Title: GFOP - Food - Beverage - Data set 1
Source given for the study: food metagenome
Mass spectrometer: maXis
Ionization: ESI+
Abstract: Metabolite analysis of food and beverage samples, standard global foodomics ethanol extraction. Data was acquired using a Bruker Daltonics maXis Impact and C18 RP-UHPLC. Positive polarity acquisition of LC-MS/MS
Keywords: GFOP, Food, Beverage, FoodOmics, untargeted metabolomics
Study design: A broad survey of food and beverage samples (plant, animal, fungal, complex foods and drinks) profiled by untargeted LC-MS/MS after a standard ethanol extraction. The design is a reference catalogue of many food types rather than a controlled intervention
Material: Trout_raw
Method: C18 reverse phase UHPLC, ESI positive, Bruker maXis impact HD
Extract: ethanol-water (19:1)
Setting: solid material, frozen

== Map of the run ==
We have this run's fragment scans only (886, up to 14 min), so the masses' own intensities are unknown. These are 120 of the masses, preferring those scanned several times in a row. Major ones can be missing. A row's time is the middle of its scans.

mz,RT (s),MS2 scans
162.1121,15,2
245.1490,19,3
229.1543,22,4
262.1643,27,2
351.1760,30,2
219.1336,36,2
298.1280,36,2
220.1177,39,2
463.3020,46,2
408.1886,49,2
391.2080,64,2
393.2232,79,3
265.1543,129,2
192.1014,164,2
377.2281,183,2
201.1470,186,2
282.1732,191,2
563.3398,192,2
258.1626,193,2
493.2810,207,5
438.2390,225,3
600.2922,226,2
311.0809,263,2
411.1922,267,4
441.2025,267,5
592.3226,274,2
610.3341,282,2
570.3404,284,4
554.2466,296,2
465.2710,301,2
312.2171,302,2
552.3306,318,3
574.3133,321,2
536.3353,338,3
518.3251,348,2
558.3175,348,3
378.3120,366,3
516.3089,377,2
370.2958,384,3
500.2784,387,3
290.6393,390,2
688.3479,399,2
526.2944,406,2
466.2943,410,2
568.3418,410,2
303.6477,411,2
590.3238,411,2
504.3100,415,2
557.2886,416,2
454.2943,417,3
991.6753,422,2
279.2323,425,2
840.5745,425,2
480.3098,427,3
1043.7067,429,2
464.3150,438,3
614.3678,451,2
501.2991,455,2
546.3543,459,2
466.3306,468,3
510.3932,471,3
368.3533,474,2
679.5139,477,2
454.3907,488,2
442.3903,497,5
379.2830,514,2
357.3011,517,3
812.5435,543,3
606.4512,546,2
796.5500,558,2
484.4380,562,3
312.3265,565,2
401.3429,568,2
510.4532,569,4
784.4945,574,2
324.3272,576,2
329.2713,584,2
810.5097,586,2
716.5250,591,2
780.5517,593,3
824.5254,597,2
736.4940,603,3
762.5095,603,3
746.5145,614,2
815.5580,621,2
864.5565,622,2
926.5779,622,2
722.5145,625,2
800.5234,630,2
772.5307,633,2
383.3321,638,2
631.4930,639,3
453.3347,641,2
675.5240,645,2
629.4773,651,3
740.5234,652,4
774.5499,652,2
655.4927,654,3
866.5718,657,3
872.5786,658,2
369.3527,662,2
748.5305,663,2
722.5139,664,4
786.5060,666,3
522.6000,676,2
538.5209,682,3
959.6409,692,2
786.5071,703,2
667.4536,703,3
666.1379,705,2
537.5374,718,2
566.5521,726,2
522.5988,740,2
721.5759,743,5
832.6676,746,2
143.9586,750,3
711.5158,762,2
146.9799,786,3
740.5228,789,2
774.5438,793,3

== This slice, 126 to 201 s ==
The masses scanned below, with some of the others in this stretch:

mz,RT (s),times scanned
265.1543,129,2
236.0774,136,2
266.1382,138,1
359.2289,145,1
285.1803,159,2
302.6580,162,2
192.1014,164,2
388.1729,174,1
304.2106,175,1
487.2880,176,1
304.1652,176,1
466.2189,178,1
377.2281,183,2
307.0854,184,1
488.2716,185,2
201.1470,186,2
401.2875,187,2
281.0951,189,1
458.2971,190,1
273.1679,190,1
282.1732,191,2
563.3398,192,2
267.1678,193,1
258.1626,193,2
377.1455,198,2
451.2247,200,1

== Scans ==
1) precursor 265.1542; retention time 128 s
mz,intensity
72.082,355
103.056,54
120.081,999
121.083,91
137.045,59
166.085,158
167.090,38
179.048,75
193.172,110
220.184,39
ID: [M+H]+ of C14H20N2O3; probably Phenylalanylvaline, CC(C)C(NC(=O)C(N)Cc1ccccc1)C(=O)O or a near isomer. Class: Carboxylic acids and derivatives. A better scan would help confirm this.
Annotated peaks: 120.081 = C8H10N+ | 72.082 = C4H10N+

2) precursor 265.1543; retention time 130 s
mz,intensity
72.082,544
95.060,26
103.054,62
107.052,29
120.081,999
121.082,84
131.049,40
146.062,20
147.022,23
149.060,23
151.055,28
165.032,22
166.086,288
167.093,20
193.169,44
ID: Ion C14H21N2O3+, likely [M+H]+ of C14H20N2O3; structure open. Class: Carboxylic acids and derivatives.
Annotated peaks: 193.169 = C12H21N2+ loss of C2O3 | 166.086 = C9H12NO2+ loss of C5H9NO | 131.049 = C9H7O+ | 120.081 = C8H10N+ | 103.054 = C8H7+
Ranked candidates for C14H20N2O3 [M+H]+: Valylphenylalanine, CC(C)C(N)C(=O)NC(Cc1ccccc1)C(=O)O (0.10) | something else (0.90)

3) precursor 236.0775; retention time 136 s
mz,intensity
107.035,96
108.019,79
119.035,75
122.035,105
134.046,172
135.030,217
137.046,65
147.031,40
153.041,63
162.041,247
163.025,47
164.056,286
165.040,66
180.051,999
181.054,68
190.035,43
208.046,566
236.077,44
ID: Ion C9H10N5O3+, likely [M+H]+ of C9H9N5O3; structure open.
Annotated peaks: 236.077 = precursor | 208.046 = C7H6N5O3+ loss of C2H4 | 190.035 = C7H4N5O2+ loss of C2H6O | 180.051 = C6H6N5O2+ loss of C3H4O | 165.040 = C6H5N4O2+ loss of C3H5NO | 164.056 = C6H6N5O+ loss of C3H4O2 | 162.041 = C6H4N5O+ loss of C3H6O2 | 153.041 = C5H5N4O2+ loss of C4H5NO | 137.046 = C5H5N4O+ loss of C4H5NO2 | 135.030 = C5H3N4O+ | 134.046 = C5H4N5+ | 122.035 = C5H4N3O+ | 119.035 = C5H3N4+ | 108.019 = C4H2N3O+ | 107.035 = C4H3N4+
Ranked candidates for C9H9N5O3 [M+H]+: CCOC(=O)c1cnc2[nH]c(N)nc(=O)c2n1 (in silico) (0.17) | ethyl 2-amino-4-oxo-3H-pteridine-7-carboxylate, CCOC(=O)c1cnc2c(=O)[nH]c(N)nc2n1 (in silico) (0.05) | something else (0.78)

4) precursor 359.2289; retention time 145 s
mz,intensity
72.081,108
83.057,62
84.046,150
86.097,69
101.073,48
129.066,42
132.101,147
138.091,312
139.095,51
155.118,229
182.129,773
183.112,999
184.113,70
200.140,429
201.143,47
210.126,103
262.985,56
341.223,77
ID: [M+H]+ of C16H30N4O5; a weak lead is Gln-Val-Leu, CC(C)CC(NC(=O)C(NC(=O)C(N)CCC(N)=O)C(C)C)C(=O)O or something close to it. Class: Carboxylic acids and derivatives.
Annotated peaks: 210.126 = C12H18O3+• | 200.140 = C9H18N3O2+ | 183.112 = C9H15N2O2+ | 182.129 = C9H16N3O+ | 155.118 = C8H15N2O+ | 138.091 = C8H12NO+ | 129.066 = C5H9N2O2+ | 86.097 = C5H12N+ | 72.081 = C4H10N+
Ranked candidates for C16H30N4O5 [M+H]+: Gln-Val-Leu, CC(C)CC(NC(=O)C(NC(=O)C(N)CCC(N)=O)C(C)C)C(=O)O (0.37) | Gln-Val-Ile, CCC(C)C(NC(=O)C(NC(=O)C(N)CCC(N)=O)C(C)C)C(=O)O (0.11) | something else (0.52)

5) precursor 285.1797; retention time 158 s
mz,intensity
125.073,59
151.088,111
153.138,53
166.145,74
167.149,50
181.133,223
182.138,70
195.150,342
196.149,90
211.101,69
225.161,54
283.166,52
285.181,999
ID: Precursor loses C5H8O4 to 153.138. Small ions: 153.138 C9H17N2+.

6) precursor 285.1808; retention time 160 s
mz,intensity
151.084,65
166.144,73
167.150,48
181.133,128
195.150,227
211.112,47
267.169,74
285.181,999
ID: Best ion formula, uncertain: C14H25N2O4+. This ion alone may not settle the call.
Annotated peaks: 285.181 = precursor | 267.169 = C14H23N2O3+ loss of H2O | 195.150 = C11H19N2O+ loss of C3H6O3 | 181.133 = C10H17N2O+

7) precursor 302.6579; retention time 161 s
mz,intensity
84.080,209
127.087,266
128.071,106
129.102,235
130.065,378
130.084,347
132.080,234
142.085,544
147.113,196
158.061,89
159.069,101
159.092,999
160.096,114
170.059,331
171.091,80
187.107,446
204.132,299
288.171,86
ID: Small ions: 84.080 C5H10N+. Possible markers: 84.080 (lysine or pipecolate immonium).

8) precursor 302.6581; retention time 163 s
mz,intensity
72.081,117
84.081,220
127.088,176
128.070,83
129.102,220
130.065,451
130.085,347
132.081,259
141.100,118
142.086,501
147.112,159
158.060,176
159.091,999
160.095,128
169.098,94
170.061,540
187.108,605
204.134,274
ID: Small ions: 84.081 C5H10N+, 72.081 C4H10N+. Possible markers: 84.081 (lysine or pipecolate immonium).

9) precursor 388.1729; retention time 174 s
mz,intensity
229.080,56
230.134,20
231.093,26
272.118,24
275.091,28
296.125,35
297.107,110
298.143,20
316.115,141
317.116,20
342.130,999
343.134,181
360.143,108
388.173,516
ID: Precursor loses C2H4 to 360.143, C2H6O to 342.130.

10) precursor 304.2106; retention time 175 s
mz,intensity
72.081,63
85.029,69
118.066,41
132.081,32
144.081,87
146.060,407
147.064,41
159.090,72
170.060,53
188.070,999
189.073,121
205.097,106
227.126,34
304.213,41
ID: Small ions: 144.081 C10H10N+, 85.029 C4H5O2+, 72.081 C4H10N+.

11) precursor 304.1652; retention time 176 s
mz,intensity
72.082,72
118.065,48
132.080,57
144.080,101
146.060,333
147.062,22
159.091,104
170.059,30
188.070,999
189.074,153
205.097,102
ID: [M+H]+ of C16H21N3O3; a weak lead is Val-trp, CC(C)C(N)C(=O)NC(Cc1c[nH]c2ccccc12)C(=O)O or something close to it. Class: Carboxylic acids and derivatives.
Annotated peaks: 205.097 = C11H13N2O2+ loss of C5H9NO | 188.070 = C11H10NO2+ | 159.091 = C10H11N2+ | 146.060 = C9H8NO+ | 144.080 = C10H10N+ | 132.080 = C9H10N+ | 118.065 = C8H8N+

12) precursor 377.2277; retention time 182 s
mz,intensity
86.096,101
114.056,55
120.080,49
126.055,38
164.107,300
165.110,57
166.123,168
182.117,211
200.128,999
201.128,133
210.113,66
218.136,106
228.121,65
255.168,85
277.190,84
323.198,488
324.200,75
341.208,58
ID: Ion C17H33N2O7+, likely [M+H]+ of C17H32N2O7; structure open.
Annotated peaks: 341.208 = C17H29N2O5+ loss of 2 H2O | 323.198 = C17H27N2O4+ loss of 3 H2O | 277.190 = C16H25N2O2+ | 201.128 = C14H17O+ | 200.128 = C10H18NO3+ | 182.117 = C10H16NO2+ | 166.123 = C10H16NO+ | 164.107 = C10H14NO+ | 120.080 = C8H10N+ | 86.096 = C5H12N+

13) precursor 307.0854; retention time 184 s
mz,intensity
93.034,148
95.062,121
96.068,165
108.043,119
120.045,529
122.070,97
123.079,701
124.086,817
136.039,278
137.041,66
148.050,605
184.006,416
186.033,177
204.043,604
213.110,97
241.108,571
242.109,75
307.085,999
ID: Composition C13H15N4O3S+; not identified further. Class: Benzene and substituted derivatives.
Annotated peaks: 307.085 = precursor | 241.108 = C13H13N4O+ loss of H2O2S | 204.043 = C6H10N3O3S+ | 186.033 = C6H8N3O2S+ | 184.006 = C7H6NO3S+ | 148.050 = C7H6N3O+ | 136.039 = C7H6NO2+ | 120.045 = C7H6NO+ | 108.043 = C4H4N4+• | 93.034 = C6H5O+

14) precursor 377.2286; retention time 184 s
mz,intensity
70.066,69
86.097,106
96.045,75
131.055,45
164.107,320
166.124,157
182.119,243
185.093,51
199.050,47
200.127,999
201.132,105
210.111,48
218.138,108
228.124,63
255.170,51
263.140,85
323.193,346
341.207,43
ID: Ion C17H33N2O7+, likely [M+H]+ of C17H32N2O7; structure open.
Annotated peaks: 341.207 = C17H29N2O5+ loss of 2 H2O | 263.140 = C14H19N2O3+ | 255.170 = C13H23N2O3+ | 228.124 = C11H18NO4+ | 218.138 = C10H20NO4+ | 200.127 = C10H18NO3+ | 185.093 = C8H13N2O3+ | 182.119 = C10H16NO2+ | 164.107 = C10H14NO+ | 96.045 = C5H6NO+ | 86.097 = C5H12N+ | 70.066 = C4H8N+

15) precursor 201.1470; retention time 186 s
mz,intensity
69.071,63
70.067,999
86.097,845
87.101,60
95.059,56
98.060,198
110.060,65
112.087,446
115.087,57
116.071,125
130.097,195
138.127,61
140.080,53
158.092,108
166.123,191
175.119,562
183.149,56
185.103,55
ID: Small ions: 158.092 C6H12N3O2+, 130.097 C5H12N3O+.

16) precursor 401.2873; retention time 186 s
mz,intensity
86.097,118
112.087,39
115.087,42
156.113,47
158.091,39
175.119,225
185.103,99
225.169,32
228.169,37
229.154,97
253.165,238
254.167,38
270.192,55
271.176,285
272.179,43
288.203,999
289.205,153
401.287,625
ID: [M+H]+ of C18H36N6O4; probably leucylisoleucylarginine, CCC(C)C(NC(=O)C(N)CC(C)C)C(=O)NC(CCCN=C(N)N)C(=O)O or a near isomer. Class: Polypeptides.
Annotated peaks: 401.287 = precursor | 288.203 = C12H26N5O3+ | 271.176 = C12H23N4O3+ | 270.192 = C12H24N5O2+ | 253.165 = C12H21N4O2+ | 229.154 = C11H21N2O3+ | 185.103 = C7H13N4O2+ | 175.119 = C6H15N4O2+ | 156.113 = C7H14N3O+ | 115.087 = C5H11N2O+ | 86.097 = C5H12N+

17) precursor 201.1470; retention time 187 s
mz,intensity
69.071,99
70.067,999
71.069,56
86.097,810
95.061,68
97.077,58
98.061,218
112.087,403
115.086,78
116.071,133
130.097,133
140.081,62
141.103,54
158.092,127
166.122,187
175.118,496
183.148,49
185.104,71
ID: Small ions: 141.103 C7H13N2O+, 130.097 C5H12N3O+.

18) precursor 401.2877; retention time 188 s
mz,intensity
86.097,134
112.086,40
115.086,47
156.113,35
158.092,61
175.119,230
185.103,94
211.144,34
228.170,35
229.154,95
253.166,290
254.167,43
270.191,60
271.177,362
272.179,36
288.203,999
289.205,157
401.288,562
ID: [M+H]+ of C18H36N6O4; probably leucylisoleucylarginine, CCC(C)C(NC(=O)C(N)CC(C)C)C(=O)NC(CCCN=C(N)N)C(=O)O or a near isomer. Class: Polypeptides.
Annotated peaks: 401.288 = precursor | 288.203 = C12H26N5O3+ | 271.177 = C12H23N4O3+ | 270.191 = C12H24N5O2+ | 253.166 = C12H21N4O2+ | 229.154 = C11H21N2O3+ | 185.103 = C7H13N4O2+ | 175.119 = C6H15N4O2+ | 158.092 = C6H12N3O2+ | 115.086 = C5H11N2O+ | 112.086 = C5H10N3+ | 86.097 = C5H12N+

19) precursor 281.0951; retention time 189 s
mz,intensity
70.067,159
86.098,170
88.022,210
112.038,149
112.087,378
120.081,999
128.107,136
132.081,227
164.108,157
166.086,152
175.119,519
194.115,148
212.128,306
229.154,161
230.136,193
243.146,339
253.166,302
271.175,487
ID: Composition C13H17N2O3S+; not identified further. A better scan would help confirm this.

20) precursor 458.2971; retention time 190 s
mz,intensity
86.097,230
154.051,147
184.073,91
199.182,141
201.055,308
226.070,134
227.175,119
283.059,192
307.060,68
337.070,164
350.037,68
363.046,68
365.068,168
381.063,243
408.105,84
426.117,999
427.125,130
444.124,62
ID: Best ion formula, uncertain: C21H40N5O6+. A better scan would help confirm this. Much of the strong signal is not assigned to this ion.

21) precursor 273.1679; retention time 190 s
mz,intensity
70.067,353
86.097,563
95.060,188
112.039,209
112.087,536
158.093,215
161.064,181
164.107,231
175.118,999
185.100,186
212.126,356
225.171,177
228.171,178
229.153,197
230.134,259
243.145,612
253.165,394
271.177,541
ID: Small ions: 95.060 C5H7N2+, 86.097 C5H12N+. Possible markers: 86.097 (leucine or isoleucine immonium).

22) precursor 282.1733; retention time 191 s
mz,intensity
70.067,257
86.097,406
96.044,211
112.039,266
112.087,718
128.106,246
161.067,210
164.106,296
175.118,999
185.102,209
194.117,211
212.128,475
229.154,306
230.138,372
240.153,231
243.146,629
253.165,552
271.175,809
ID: Small ions: 86.097 C5H12N+. Possible markers: 86.097 (leucine or isoleucine immonium).

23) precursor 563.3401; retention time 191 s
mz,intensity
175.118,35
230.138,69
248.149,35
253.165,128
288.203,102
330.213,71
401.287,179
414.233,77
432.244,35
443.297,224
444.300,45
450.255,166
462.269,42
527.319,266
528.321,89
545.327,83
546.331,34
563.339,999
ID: Best ion formula, uncertain: C24H47N6O9+.
Annotated peaks: 563.339 = precursor | 545.327 = C24H45N6O8+ loss of H2O | 527.319 = C24H43N6O7+ loss of 2 H2O | 450.255 = C18H36N5O8+ | 432.244 = C18H34N5O7+ | 414.233 = C18H32N5O6+ | 401.287 = C18H37N6O4+ | 330.213 = C14H28N5O4+ | 288.203 = C12H26N5O3+ | 248.149 = C11H22NO5+ | 230.138 = C11H20NO4+ | 175.118 = C6H15N4O2+

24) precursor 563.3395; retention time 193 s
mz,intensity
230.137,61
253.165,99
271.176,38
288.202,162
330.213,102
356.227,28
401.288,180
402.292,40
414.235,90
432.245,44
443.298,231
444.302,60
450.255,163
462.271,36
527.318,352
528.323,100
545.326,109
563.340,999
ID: Best ion formula, uncertain: C24H47N6O9+.
Annotated peaks: 563.340 = precursor | 545.326 = C24H45N6O8+ loss of H2O | 527.318 = C24H43N6O7+ loss of 2 H2O | 450.255 = C18H36N5O8+ | 432.245 = C18H34N5O7+ | 414.235 = C18H32N5O6+ | 401.288 = C18H37N6O4+ | 330.213 = C14H28N5O4+ | 288.202 = C12H26N5O3+ | 271.176 = C12H23N4O3+

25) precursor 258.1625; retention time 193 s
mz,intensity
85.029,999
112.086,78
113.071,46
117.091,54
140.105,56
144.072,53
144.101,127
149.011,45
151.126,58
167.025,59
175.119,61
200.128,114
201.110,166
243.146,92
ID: Best ion formula, uncertain: C15H20N3O+. May be an in-source fragment. Much of the strong signal is not assigned to this ion.

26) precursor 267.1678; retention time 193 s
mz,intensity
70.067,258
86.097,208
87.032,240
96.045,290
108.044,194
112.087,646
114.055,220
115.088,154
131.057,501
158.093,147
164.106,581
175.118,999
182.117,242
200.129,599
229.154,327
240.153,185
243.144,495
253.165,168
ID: Small ions: 114.055 C5H8NO2+, 86.097 C5H12N+. Possible markers: 86.097 (leucine or isoleucine immonium).

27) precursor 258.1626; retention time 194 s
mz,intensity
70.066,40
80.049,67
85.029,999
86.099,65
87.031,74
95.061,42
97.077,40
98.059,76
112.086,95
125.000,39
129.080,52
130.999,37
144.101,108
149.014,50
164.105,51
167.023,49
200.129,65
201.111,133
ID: Best ion formula, uncertain: C15H20N3O+. May be an in-source fragment. Much of the strong signal is not assigned to this ion.

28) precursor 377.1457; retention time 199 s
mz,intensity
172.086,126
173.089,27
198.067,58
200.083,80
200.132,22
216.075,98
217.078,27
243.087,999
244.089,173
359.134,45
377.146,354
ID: [M+H]+, C17H20N4O6, Cc1cc2nc3c(O)nc(=O)nc-3n(CC(O)C(O)C(O)CO)c2cc1C, Riboflavin [level 2]. Compound class: Organoheterocyclic compounds / Pteridines and derivatives.
Annotated peaks: 377.146 = precursor | 198.067 = C11H8N3O+ | 172.086 = C10H10N3+

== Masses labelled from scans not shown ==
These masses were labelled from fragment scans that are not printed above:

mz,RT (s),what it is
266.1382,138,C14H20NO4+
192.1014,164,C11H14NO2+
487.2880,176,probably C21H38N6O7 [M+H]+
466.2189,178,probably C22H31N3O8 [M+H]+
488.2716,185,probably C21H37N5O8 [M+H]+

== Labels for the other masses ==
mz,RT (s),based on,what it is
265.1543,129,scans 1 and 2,"likely Phenylalanylvaline or an isomer, C14H20N2O3 [M+H]+"
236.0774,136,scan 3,probably C9H9N5O3 [M+H]+
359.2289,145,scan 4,"tentatively Gln-Val-Leu or an isomer, C16H30N4O5 [M+H]+"
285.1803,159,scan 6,tentatively C14H25N2O4+
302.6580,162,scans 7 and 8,unknown
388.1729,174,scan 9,unknown
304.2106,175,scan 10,unknown
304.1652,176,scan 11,"tentatively Val-trp or an isomer, C16H21N3O3 [M+H]+"
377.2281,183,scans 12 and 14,probably C17H32N2O7 [M+H]+
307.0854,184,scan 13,C13H15N4O3S+
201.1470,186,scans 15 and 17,unknown
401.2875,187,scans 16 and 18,"likely leucylisoleucylarginine or an isomer, C18H36N6O4 [M+H]+"
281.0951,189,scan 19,probably C13H17N2O3S+
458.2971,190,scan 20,tentatively C21H40N5O6+ (the spectrum may be mixed)
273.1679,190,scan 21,unknown
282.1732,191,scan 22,unknown
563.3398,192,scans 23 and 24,tentatively C24H47N6O9+
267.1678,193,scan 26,unknown
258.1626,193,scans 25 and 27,tentatively C15H20N3O+ (the spectrum may be mixed)
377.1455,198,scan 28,"putatively Riboflavin, C17H20N4O6 [M+H]+"
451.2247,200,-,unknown